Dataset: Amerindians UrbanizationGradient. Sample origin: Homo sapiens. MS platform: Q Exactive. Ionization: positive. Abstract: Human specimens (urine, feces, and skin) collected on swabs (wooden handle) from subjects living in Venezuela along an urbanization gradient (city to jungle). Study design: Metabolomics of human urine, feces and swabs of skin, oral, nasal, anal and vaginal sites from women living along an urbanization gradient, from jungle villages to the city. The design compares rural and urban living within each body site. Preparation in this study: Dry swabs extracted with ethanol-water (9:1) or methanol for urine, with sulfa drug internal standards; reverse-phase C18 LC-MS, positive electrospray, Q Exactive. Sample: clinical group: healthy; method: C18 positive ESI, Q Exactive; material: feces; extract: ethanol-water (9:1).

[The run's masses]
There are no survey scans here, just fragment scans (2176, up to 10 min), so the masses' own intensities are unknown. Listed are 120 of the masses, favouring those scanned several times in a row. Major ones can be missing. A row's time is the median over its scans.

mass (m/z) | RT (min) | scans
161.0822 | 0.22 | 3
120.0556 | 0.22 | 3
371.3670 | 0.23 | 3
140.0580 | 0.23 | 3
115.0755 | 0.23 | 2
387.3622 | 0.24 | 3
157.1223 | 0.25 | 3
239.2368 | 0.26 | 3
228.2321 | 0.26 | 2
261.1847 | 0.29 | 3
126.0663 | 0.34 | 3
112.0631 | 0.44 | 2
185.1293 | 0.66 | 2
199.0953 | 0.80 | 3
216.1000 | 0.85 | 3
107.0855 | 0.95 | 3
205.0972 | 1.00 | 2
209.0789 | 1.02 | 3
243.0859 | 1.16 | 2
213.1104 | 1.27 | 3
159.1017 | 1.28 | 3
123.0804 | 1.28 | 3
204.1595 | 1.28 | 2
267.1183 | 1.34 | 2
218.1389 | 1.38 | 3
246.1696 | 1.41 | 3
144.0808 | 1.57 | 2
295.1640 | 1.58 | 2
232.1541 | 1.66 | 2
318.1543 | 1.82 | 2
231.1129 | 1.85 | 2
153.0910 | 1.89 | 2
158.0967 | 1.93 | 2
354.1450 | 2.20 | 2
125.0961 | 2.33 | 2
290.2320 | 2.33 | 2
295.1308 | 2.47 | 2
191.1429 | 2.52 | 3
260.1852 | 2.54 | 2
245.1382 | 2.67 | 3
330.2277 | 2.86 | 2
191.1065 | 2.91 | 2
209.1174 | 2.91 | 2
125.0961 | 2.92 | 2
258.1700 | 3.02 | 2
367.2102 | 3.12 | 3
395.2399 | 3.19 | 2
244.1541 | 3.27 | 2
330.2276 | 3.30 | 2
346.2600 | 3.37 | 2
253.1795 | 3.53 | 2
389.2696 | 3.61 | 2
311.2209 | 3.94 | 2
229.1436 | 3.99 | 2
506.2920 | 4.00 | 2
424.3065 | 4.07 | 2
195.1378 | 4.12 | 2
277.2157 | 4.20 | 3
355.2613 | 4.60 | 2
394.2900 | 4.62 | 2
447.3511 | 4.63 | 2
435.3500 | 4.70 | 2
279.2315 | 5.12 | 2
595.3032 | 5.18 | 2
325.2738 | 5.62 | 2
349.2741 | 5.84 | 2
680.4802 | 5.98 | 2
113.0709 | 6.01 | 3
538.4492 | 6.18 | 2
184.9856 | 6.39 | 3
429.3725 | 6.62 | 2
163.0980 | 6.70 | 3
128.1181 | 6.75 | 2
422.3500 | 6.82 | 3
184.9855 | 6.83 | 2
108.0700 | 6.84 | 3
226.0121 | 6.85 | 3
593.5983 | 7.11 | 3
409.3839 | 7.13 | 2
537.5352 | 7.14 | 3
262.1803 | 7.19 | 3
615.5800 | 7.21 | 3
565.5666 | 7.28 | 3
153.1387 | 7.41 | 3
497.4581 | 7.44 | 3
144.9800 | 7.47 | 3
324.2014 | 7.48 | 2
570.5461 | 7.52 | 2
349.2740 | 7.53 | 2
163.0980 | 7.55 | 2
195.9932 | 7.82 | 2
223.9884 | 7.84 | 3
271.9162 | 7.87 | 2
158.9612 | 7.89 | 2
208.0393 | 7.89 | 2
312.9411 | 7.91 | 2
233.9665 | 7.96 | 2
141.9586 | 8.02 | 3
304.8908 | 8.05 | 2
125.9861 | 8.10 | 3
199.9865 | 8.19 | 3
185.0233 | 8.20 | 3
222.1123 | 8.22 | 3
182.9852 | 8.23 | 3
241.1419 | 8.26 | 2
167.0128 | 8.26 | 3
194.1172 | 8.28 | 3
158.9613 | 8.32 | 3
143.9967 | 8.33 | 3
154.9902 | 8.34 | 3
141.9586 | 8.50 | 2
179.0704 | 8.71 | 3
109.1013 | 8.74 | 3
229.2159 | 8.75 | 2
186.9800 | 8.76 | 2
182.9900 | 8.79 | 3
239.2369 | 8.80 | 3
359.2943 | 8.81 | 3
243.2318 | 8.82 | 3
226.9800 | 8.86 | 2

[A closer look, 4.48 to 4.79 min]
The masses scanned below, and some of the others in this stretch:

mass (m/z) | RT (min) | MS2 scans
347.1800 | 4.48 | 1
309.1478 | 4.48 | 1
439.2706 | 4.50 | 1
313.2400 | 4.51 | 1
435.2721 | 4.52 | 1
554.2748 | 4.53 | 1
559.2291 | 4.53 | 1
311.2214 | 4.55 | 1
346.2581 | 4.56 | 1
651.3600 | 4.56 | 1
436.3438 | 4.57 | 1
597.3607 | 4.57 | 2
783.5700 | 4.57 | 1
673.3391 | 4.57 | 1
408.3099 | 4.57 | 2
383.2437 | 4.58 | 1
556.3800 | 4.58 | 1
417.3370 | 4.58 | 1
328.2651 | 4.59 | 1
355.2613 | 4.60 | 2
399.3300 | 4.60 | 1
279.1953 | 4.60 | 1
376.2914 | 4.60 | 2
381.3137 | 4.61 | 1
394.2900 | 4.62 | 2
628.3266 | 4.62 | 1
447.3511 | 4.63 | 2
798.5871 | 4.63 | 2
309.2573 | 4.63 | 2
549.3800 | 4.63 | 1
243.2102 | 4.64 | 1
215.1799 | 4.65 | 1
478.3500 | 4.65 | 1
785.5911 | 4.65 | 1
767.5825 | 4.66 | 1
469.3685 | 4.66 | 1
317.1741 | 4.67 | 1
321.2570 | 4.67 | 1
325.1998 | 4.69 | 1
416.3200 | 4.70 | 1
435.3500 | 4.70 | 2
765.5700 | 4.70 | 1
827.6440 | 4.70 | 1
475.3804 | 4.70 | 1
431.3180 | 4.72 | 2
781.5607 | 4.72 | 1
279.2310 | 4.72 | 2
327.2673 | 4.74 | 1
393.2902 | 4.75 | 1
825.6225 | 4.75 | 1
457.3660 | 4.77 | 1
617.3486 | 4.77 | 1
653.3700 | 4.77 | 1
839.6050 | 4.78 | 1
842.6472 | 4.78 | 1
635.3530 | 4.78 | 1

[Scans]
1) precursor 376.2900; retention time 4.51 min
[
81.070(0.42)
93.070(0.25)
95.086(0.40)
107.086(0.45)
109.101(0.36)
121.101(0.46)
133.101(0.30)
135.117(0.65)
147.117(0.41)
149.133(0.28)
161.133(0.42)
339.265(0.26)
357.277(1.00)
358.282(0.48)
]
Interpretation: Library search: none. No formula scored well. Low-mass fragments fit 161.133 C12H17+, 149.133 C11H17+, 147.117 C11H15+, 109.101 C8H13+, 107.086 C8H11+, 95.086 C7H11+, 93.070 C7H9+, 81.070 C6H9+.

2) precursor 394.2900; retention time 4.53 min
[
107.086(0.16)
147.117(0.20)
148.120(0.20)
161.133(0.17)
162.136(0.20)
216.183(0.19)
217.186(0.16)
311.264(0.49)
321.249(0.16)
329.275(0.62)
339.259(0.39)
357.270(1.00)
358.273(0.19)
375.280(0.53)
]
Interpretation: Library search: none. No formula scored well. Low-mass fragments fit 161.133 C12H17+, 147.117 C11H15+, 107.086 C8H11+.

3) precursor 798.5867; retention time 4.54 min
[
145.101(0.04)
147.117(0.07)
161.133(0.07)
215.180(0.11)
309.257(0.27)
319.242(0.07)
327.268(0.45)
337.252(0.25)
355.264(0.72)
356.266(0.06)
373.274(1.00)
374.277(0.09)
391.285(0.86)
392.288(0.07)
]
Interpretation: Tentatively 12-Ketolithocholic acid, CC(CCC(=O)O)C1CCC2C3CCC4CC(O)CCC4(C)C3CC(=O)C12C or a related isomer (C24H38O4, [2M+NH4]+). Estimated probability 0.70. Class: Steroids and steroid derivatives. This ion alone may not settle the call.
Fragment ions:
m/z 391.285 C24H39O4+
m/z 373.274 C24H37O3+
m/z 355.264 C24H35O2+
m/z 337.252 C24H33O+
m/z 327.268 C23H35O+
m/z 319.242 C24H31+
m/z 309.257 C23H33+
m/z 215.180 C16H23+
m/z 161.133 C12H17+
m/z 147.117 C11H15+
m/z 145.101 C11H13+

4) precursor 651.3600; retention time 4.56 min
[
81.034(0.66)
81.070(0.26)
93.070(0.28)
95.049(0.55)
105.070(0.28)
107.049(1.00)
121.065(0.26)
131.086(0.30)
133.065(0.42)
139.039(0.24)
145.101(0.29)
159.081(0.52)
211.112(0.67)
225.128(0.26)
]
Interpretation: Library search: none. Candidate ion formulas, none certain: C31H55O14+, score 0.25. Low-mass fragments fit 145.101 C11H13+, 131.086 C10H11+, 105.070 C8H9+, 93.070 C7H9+, 81.070 C6H9+.

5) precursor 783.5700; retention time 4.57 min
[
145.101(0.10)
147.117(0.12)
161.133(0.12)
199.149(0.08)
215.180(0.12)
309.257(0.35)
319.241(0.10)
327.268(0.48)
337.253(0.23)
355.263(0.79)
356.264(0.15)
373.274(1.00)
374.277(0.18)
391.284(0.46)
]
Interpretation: Tentative composition C48H77O8+. The selected precursor is its M+2 isotope peak. Estimated probability 0.81.

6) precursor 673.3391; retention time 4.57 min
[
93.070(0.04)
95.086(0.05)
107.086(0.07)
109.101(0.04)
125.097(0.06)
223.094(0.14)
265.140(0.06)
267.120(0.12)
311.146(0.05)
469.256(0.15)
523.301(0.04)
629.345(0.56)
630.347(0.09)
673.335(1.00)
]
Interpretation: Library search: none. No formula scored well. Low-mass fragments fit 109.101 C8H13+, 107.086 C8H11+, 95.086 C7H11+, 93.070 C7H9+.

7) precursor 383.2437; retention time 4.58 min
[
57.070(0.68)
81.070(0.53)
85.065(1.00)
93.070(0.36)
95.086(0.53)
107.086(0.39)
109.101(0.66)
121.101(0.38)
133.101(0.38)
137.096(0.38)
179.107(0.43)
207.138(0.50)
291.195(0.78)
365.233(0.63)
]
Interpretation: Tentatively the lipid MG 18:4;O2 (C21H34O6, [M+H]+). Estimated probability 0.54.
Fragment ions:
m/z 365.233 C21H33O5+ (H2O lost)
m/z 291.195 C18H27O3+ (C3H8O3 lost)
m/z 207.138 C13H19O2+ (C8H16O4 lost)
m/z 179.107 C11H15O2+
m/z 137.096 C9H13O+
m/z 109.101 C8H13+
m/z 107.086 C8H11+
m/z 95.086 C7H11+
m/z 93.070 C7H9+
m/z 85.065 C5H9O+
m/z 81.070 C6H9+
m/z 57.070 C4H9+

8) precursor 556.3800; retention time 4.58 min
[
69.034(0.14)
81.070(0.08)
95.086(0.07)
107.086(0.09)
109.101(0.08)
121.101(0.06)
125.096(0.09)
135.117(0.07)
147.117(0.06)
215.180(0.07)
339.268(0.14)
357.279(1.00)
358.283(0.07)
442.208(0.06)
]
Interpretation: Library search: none. Candidate ion formulas, none certain: C37H50NO3+, score 0.15. Low-mass fragments fit 147.117 C11H15+, 109.101 C8H13+, 107.086 C8H11+, 95.086 C7H11+, 81.070 C6H9+.

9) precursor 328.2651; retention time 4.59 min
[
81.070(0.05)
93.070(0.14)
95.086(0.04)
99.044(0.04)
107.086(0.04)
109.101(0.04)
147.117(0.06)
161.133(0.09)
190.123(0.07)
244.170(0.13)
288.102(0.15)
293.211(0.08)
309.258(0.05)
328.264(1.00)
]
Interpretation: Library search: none. No formula scored well. Low-mass fragments fit 161.133 C12H17+, 147.117 C11H15+, 109.101 C8H13+, 107.086 C8H11+, 95.086 C7H11+, 93.070 C7H9+, 81.070 C6H9+.

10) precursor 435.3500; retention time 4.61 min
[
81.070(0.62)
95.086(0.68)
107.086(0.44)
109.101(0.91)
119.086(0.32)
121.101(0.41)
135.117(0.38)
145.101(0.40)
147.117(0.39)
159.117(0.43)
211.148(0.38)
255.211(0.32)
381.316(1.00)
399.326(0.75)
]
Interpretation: The ion is C27H47O4+. Estimated probability 1.00. Class: Steroids and steroid derivatives.
Fragment ions:
m/z 399.326 C27H43O2+ (2 H2O lost)
m/z 381.316 C27H41O+ (3 H2O lost)
m/z 211.148 C16H19+
m/z 159.117 C12H15+
m/z 147.117 C11H15+
m/z 145.101 C11H13+
m/z 119.086 C9H11+
m/z 109.101 C8H13+
m/z 107.086 C8H11+
m/z 95.086 C7H11+
m/z 81.070 C6H9+

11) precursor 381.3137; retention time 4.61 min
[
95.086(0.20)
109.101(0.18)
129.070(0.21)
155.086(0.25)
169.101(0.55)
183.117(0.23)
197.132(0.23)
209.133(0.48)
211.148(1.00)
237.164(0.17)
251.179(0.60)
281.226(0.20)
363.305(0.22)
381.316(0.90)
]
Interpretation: The ion is C27H41O+. Estimated probability 1.00. Class: Steroids and steroid derivatives. May be an in-source fragment.
Fragment ions:
m/z 381.316 precursor
m/z 363.305 C27H39+ (H2O lost)
m/z 281.226 C21H29+ (C6H12O lost)
m/z 251.179 C19H23+ (C8H18O lost)
m/z 237.164 C18H21+ (C9H20O lost)
m/z 211.148 C16H19+ (C11H22O lost)
m/z 209.133 C16H17+ (C11H24O lost)
m/z 197.132 C15H17+ (C12H24O lost)
m/z 183.117 C14H15+ (C13H26O lost)
m/z 169.101 C13H13+
m/z 155.086 C12H11+
m/z 129.070 C10H9+
m/z 109.101 C8H13+
m/z 95.086 C7H11+

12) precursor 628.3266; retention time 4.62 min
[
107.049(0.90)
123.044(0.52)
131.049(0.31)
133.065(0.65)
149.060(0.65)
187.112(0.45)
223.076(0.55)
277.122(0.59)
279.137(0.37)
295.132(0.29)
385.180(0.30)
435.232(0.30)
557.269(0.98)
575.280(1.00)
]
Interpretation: C38H46NO7+; most likely C38H42O7 as [M+NH4]+. No structure assigned. Estimated probability 0.88.
Fragment ions:
m/z 575.280 C38H39O5+ (2 H2O + NH3 lost)
m/z 557.269 C38H37O4+
m/z 435.232 C31H31O2+ (C7H15NO5 lost)
m/z 385.180 C26H25O3+
m/z 295.132 C19H19O3+
m/z 279.137 C19H19O2+
m/z 277.122 C19H17O2+
m/z 223.076 C15H11O2+
m/z 187.112 C13H15O+
m/z 149.060 C9H9O2+
m/z 133.065 C9H9O+
m/z 131.049 C9H7O+
m/z 123.044 C7H7O2+
m/z 107.049 C7H7O+

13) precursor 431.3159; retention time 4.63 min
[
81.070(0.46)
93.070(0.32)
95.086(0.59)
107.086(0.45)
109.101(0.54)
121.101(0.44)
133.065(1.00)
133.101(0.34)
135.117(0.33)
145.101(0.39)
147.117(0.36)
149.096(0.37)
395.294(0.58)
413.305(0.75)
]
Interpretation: Tentatively CC(CCCC(C)C1CCC2C3C(O)CC4=CC(=O)CCC4(C)C3CCC12C)C(=O)O or a related isomer (C27H42O4, [M+H]+). A better scan would help confirm this. Estimated probability 0.70.
Ranked candidates for C27H42O4 [M+H]+:
CC(CCCC(C)C1CCC2C3C(O)CC4=CC(=O)CCC4(C)C3CCC12C)C(=O)O, p=40%
CC(CCCC(C)C1(O)CCC2C3CCC4=CC(=O)CCC4(C)C3CCC21C)C(=O)O, p=5%
CC(CCCC(C)C1C(O)CC2C3CC=C4CC(=O)CCC4(C)C3CCC21C)C(=O)O, p=5%
CC(CCCC(C)C1CCC2C3CCC4=CC(=O)C(O)CC4(C)C3CCC12C)C(=O)O, p=3%
not listed, p=47%
Fragment ions:
m/z 413.305 C27H41O3+ (H2O lost)
m/z 395.294 C27H39O2+ (2 H2O lost)
m/z 149.096 C10H13O+
m/z 147.117 C11H15+
m/z 145.101 C11H13+
m/z 133.065 C9H9O+
m/z 109.101 C8H13+
m/z 107.086 C8H11+
m/z 95.086 C7H11+
m/z 93.070 C7H9+
m/z 81.070 C6H9+

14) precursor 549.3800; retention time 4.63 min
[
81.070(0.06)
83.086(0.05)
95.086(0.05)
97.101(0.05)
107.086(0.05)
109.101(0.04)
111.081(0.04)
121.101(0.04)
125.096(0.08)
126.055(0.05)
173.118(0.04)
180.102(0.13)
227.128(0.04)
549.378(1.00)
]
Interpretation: The ion is C32H53O7+. This ion alone may not settle the call. Estimated probability 0.91.
Fragment ions:
m/z 549.378 precursor
m/z 227.128 C12H19O4+
m/z 173.118 C9H17O3+
m/z 111.081 C7H11O+
m/z 109.101 C8H13+
m/z 107.086 C8H11+
m/z 97.101 C7H13+
m/z 95.086 C7H11+
m/z 83.086 C6H11+
m/z 81.070 C6H9+

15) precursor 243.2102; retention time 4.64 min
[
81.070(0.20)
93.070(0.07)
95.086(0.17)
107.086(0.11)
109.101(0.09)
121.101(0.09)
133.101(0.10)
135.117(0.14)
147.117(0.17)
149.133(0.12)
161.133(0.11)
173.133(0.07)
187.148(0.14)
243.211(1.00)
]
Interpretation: The ion is C18H27+. Estimated probability 1.00.
Fragment ions:
m/z 243.211 precursor
m/z 187.148 C14H19+ (C4H8 lost)
m/z 173.133 C13H17+ (C5H10 lost)
m/z 161.133 C12H17+ (C6H10 lost)
m/z 149.133 C11H17+ (C7H10 lost)
m/z 147.117 C11H15+ (C7H12 lost)
m/z 109.101 C8H13+ (C10H14 lost)
m/z 107.086 C8H11+ (C10H16 lost)
m/z 95.086 C7H11+ (C11H16 lost)
m/z 93.070 C7H9+ (C11H18 lost)
m/z 81.070 C6H9+ (C12H18 lost)

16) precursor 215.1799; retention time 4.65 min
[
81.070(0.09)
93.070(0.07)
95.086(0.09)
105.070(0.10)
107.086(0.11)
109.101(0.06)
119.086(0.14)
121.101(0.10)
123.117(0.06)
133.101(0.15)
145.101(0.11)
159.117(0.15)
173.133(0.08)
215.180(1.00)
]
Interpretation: The ion is C16H23+. Estimated probability 1.00.
Fragment ions:
m/z 215.180 precursor
m/z 173.133 C13H17+ (C3H6 lost)
m/z 159.117 C12H15+ (C4H8 lost)
m/z 145.101 C11H13+ (C5H10 lost)
m/z 123.117 C9H15+ (C7H8 lost)
m/z 119.086 C9H11+ (C7H12 lost)
m/z 109.101 C8H13+ (C8H10 lost)
m/z 107.086 C8H11+ (C8H12 lost)
m/z 105.070 C8H9+ (C8H14 lost)
m/z 95.086 C7H11+ (C9H12 lost)
m/z 93.070 C7H9+ (C9H14 lost)
m/z 81.070 C6H9+ (C10H14 lost)

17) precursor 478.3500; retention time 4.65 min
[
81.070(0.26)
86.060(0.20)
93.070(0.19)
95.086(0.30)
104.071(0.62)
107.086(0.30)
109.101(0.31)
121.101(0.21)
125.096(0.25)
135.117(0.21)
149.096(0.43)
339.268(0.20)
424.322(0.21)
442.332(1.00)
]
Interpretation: Tentative composition C28H48NO5+. Estimated probability 0.58. Class: Steroids and steroid derivatives.
Ranked candidates for C28H47NO5 [M+H]+:
gamma-aminobutyroursodeoxycholic acid, CC(CCC(=O)NCCCC(=O)O)C1CCC2C3C(O)CC4CC(O)CCC4(C)C3CCC12C, p=5%
CC(CNC(=O)CCC(C)C1CCC2C3C(O)CC4CC(O)CCC4(C)C3CCC12C)C(=O)O, p=4%
CC(CC(=O)O)NC(=O)CCC(C)C1CCC2C3C(O)CC4CC(O)CCC4(C)C3CCC12C, p=3%
not listed, p=88%
Fragment ions:
m/z 442.332 C28H44NO3+ (2 H2O lost)
m/z 424.322 C28H42NO2+ (3 H2O lost)
m/z 149.096 C10H13O+
m/z 109.101 C8H13+
m/z 107.086 C8H11+
m/z 104.071 C4H10NO2+
m/z 95.086 C7H11+
m/z 93.070 C7H9+
m/z 86.060 C4H8NO+
m/z 81.070 C6H9+

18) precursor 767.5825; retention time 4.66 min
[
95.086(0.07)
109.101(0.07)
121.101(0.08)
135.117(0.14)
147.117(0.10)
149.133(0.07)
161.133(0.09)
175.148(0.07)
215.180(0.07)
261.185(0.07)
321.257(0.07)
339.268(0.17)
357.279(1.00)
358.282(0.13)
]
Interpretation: Tentatively CC(CCC(=O)OC1CCC2(C)C(CCC3C2CC(O)C2(C)C(C(C)CCC(=O)O)CCC32)C1)C1CCC2C3CCC4CC(O)CCC4(C)C3CC(O)C12C or a related isomer (C48H78O7, [M+H]+). Estimated probability 0.51. Class: Steroids and steroid derivatives.
Fragment ions:
m/z 357.279 C24H37O2+
m/z 339.268 C24H35O+
m/z 321.257 C24H33+
m/z 261.185 C17H25O2+
m/z 215.180 C16H23+
m/z 175.148 C13H19+
m/z 161.133 C12H17+
m/z 149.133 C11H17+
m/z 147.117 C11H15+
m/z 109.101 C8H13+
m/z 95.086 C7H11+

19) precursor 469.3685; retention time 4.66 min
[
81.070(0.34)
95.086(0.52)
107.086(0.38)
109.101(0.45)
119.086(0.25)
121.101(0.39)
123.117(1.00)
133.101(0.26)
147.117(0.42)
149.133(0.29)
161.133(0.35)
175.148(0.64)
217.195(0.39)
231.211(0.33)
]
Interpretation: C31H49O3+; most likely C31H48O3 as [M+H]+. No structure assigned. Estimated probability 0.84.
Fragment ions:
m/z 231.211 C17H27+
m/z 217.195 C16H25+
m/z 175.148 C13H19+
m/z 161.133 C12H17+
m/z 149.133 C11H17+
m/z 147.117 C11H15+
m/z 123.117 C9H15+
m/z 119.086 C9H11+
m/z 109.101 C8H13+
m/z 107.086 C8H11+
m/z 95.086 C7H11+
m/z 81.070 C6H9+

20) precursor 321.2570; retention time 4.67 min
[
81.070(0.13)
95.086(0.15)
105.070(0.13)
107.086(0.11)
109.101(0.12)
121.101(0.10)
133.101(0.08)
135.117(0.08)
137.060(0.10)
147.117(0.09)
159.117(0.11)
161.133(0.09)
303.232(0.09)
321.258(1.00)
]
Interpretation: Tentative composition C24H33+. Estimated probability 0.56.
Fragment ions:
m/z 321.258 precursor
m/z 161.133 C12H17+ (C12H16 lost)
m/z 159.117 C12H15+ (C12H18 lost)
m/z 147.117 C11H15+ (C13H18 lost)
m/z 109.101 C8H13+
m/z 107.086 C8H11+
m/z 105.070 C8H9+
m/z 95.086 C7H11+
m/z 81.070 C6H9+

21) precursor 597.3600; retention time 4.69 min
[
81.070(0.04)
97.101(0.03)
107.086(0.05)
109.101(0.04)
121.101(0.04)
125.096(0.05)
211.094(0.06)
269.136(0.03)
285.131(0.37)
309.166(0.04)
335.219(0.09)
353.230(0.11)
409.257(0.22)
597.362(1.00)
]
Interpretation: Tentative composition C33H49N4O6+. A better scan would help confirm this. Estimated probability 0.58.
Ranked candidates for C33H48N4O6 [M+H]+:
Stercobilinogen, CCC1C(=O)NC(Cc2[nH]c(Cc3[nH]c(CC4NC(=O)C(C)C4CC)c(C)c3CCC(=O)O)c(CCC(=O)O)c2C)C1C, p=37%
not listed, p=63%
Fragment ions:
m/z 597.362 precursor
m/z 409.257 C23H37O6+ (C10H12N4 lost)
m/z 335.219 C15H31N2O6+
m/z 309.166 C24H21+
m/z 285.131 C12H19N3O5+•
m/z 211.094 C9H13N3O3+•
m/z 109.101 C8H13+
m/z 107.086 C8H11+
m/z 97.101 C7H13+
m/z 81.070 C6H9+

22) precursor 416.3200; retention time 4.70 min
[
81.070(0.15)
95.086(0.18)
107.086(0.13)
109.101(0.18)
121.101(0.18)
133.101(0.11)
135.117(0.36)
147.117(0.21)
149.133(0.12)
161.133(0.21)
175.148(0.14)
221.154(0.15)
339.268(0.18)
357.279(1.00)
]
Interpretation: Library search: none. No formula scored well. Low-mass fragments fit 161.133 C12H17+, 149.133 C11H17+, 147.117 C11H15+, 109.101 C8H13+, 107.086 C8H11+, 95.086 C7H11+, 81.070 C6H9+.

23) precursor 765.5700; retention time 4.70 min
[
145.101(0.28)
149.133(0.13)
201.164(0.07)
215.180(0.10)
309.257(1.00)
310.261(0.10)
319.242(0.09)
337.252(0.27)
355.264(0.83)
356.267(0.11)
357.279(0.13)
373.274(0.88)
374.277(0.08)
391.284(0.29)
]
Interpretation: Tentative composition C48H77O7+. Estimated probability 0.66.
Ranked candidates for C48H76O7 [M+H]+:
CC(CCC(=O)OC1CCC2(C)C(CCC3C2CC(O)C2(C)C(C(C)CCC(=O)O)CCC32)C1)C1CCC2C3CCC4CC(O)CCC4(C)C3CC(=O)C12C, p=29%
CC(CCC(=O)O)C1CCC2C3C(O)CC4CC(OC(=O)CCC(C)C5CCC6C7CCC8CC(O)CCC8(C)C7CC(=O)C56C)CCC4(C)C3CCC12C (in silico), p=4%
not listed, p=67%
Fragment ions:
m/z 391.284 C24H39O4+
m/z 373.274 C24H37O3+
m/z 357.279 C24H37O2+
m/z 355.264 C24H35O2+
m/z 337.252 C24H33O+
m/z 319.242 C24H31+
m/z 309.257 C23H33+
m/z 215.180 C16H23+
m/z 201.164 C15H21+
m/z 149.133 C11H17+
m/z 145.101 C11H13+

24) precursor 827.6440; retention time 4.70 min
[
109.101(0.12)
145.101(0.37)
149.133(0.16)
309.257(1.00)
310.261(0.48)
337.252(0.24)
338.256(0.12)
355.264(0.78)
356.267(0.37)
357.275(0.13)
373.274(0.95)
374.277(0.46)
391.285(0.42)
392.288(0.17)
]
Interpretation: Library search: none. No formula scored well. Low-mass fragments fit 149.133 C11H17+, 145.101 C11H13+, 109.101 C8H13+.

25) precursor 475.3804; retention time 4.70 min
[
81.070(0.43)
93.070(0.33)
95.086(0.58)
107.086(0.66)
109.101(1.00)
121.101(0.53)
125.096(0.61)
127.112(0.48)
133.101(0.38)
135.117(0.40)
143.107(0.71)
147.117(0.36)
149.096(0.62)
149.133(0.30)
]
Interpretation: The ion is C30H51O4+. Estimated probability 1.00. Class: Prenol lipids.
Fragment ions:
m/z 149.133 C11H17+
m/z 149.096 C10H13O+
m/z 147.117 C11H15+
m/z 143.107 C8H15O2+
m/z 127.112 C8H15O+
m/z 109.101 C8H13+
m/z 107.086 C8H11+
m/z 95.086 C7H11+
m/z 93.070 C7H9+
m/z 81.070 C6H9+

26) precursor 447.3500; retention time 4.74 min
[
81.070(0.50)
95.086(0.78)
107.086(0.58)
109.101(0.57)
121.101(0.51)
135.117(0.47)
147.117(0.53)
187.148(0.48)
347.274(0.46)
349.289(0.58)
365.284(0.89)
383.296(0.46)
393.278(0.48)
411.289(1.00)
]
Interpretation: Tentative composition C28H47O4+. This spectrum alone may not be enough to confirm it. Estimated probability 0.70.
Ranked candidates for C28H46O4 [M+H]+:
13'-Carboxy-gamma-tocopherol, Cc1c(O)cc2c(c1C)OC(C)(CCCC(C)CCCC(C)CCCC(C)C(=O)O)CC2, p=26%
COc1cc(C)c2c(c1)CCC(C)(CCCC(C)CCCC(C)CCCC(C)C(=O)O)O2, p=4%
CC1=C(C)C(=O)C(CCC(C)CCCC(C)CCCC(C)CCCC(C)C(=O)O)=CC1=O, p=4%
not listed, p=66%
Fragment ions:
m/z 383.296 C26H39O2+
m/z 365.284 C26H37O+
m/z 349.289 C26H37+
m/z 347.274 C26H35+
m/z 187.148 C14H19+
m/z 147.117 C11H15+
m/z 109.101 C8H13+
m/z 107.086 C8H11+
m/z 95.086 C7H11+
m/z 81.070 C6H9+

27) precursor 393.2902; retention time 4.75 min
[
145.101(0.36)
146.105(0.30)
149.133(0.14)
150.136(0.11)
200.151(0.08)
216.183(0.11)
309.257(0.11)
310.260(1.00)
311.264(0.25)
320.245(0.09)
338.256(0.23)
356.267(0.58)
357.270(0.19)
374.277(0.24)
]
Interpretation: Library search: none. No formula scored well. Low-mass fragments fit 149.133 C11H17+, 145.101 C11H13+.

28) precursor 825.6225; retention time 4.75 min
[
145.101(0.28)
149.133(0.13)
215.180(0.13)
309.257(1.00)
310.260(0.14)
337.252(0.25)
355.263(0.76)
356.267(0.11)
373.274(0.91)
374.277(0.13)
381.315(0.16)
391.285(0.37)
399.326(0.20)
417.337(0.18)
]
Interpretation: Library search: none. No formula scored well. Low-mass fragments fit 149.133 C11H17+, 145.101 C11H13+.

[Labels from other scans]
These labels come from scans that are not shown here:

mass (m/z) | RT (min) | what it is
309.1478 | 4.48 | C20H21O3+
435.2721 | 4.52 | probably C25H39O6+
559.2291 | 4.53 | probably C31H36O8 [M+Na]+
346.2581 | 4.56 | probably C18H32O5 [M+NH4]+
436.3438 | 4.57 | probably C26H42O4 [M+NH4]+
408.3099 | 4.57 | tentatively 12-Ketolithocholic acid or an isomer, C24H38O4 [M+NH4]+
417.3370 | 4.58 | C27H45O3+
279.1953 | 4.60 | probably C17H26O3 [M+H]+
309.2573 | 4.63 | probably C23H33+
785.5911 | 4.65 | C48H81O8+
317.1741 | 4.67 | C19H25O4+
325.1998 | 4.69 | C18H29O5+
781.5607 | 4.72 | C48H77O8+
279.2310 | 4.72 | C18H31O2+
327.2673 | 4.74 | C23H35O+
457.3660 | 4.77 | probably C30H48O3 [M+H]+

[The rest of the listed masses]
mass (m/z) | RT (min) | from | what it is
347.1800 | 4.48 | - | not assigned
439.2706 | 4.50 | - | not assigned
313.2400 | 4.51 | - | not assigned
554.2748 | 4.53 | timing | probably [M+NH4]+ of the molecule that gives 559.2291 (C31H36O8)
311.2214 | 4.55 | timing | probably [M+H-H2O]+ of the molecule that gives 346.2581 (C18H32O5)
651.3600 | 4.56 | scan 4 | not assigned
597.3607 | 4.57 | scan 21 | tentatively C33H49N4O6+
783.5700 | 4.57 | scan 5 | perhaps an isotope peak of C48H77O8+
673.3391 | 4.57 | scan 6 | not assigned
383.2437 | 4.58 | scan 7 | tentatively MG 18:4;O2, C21H34O6 [M+H]+
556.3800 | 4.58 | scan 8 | not assigned
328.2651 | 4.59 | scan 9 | not assigned
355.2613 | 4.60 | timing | probably [M+H-2H2O]+ of the molecule that gives 408.3099 (tentatively 12-Ketolithocholic acid or an isomer)
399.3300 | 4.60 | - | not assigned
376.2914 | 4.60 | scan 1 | not assigned
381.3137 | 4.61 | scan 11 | C27H41O+
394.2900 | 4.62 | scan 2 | not assigned
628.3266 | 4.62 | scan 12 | probably C38H42O7 [M+NH4]+
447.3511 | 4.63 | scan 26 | tentatively C28H47O4+
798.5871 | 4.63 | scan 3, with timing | probably [2M+NH4]+ of the molecule that gives 408.3099 (tentatively 12-Ketolithocholic acid or an isomer)
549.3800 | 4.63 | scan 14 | probably C32H53O7+
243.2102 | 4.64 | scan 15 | C18H27+
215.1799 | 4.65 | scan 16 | C16H23+
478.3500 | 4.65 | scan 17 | tentatively C28H48NO5+
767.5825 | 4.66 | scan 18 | tentatively CC(CCC(=O)OC1CCC2(C)C(CCC3C2CC(O)C2(C)C(C(C)CCC(=O)O)CCC32)C1)C1CCC2C3CCC4CC(O)CCC4(C)C3CC(O)C12C or an isomer, C48H78O7 [M+H]+
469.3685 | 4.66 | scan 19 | probably C31H48O3 [M+H]+
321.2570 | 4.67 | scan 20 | tentatively C24H33+
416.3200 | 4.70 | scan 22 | not assigned
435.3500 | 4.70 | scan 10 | C27H47O4+
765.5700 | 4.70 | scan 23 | tentatively C48H77O7+
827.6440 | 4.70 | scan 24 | not assigned
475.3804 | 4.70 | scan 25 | C30H51O4+
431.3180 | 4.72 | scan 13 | tentatively CC(CCCC(C)C1CCC2C3C(O)CC4=CC(=O)CCC4(C)C3CCC12C)C(=O)O or an isomer, C27H42O4 [M+H]+
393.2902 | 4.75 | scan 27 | not assigned
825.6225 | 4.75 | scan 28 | not assigned
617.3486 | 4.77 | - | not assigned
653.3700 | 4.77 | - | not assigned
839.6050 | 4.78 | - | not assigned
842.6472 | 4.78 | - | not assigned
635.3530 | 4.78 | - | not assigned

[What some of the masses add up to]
- At 4.53 min, 2 masses probably come from one molecule, C31H36O8: 559.2291 [M+Na]+ and 554.2748 [M+NH4]+.
- At 4.56 min, 2 masses probably come from one molecule, C18H32O5: 346.2581 [M+NH4]+ and 311.2214 [M+H-H2O]+.
- At 4.57 min, 3 masses probably come from one molecule, tentatively 12-Ketolithocholic acid or an isomer (C24H38O4): 408.3099 [M+NH4]+, 355.2613 [M+H-2H2O]+ and 798.5871 [2M+NH4]+.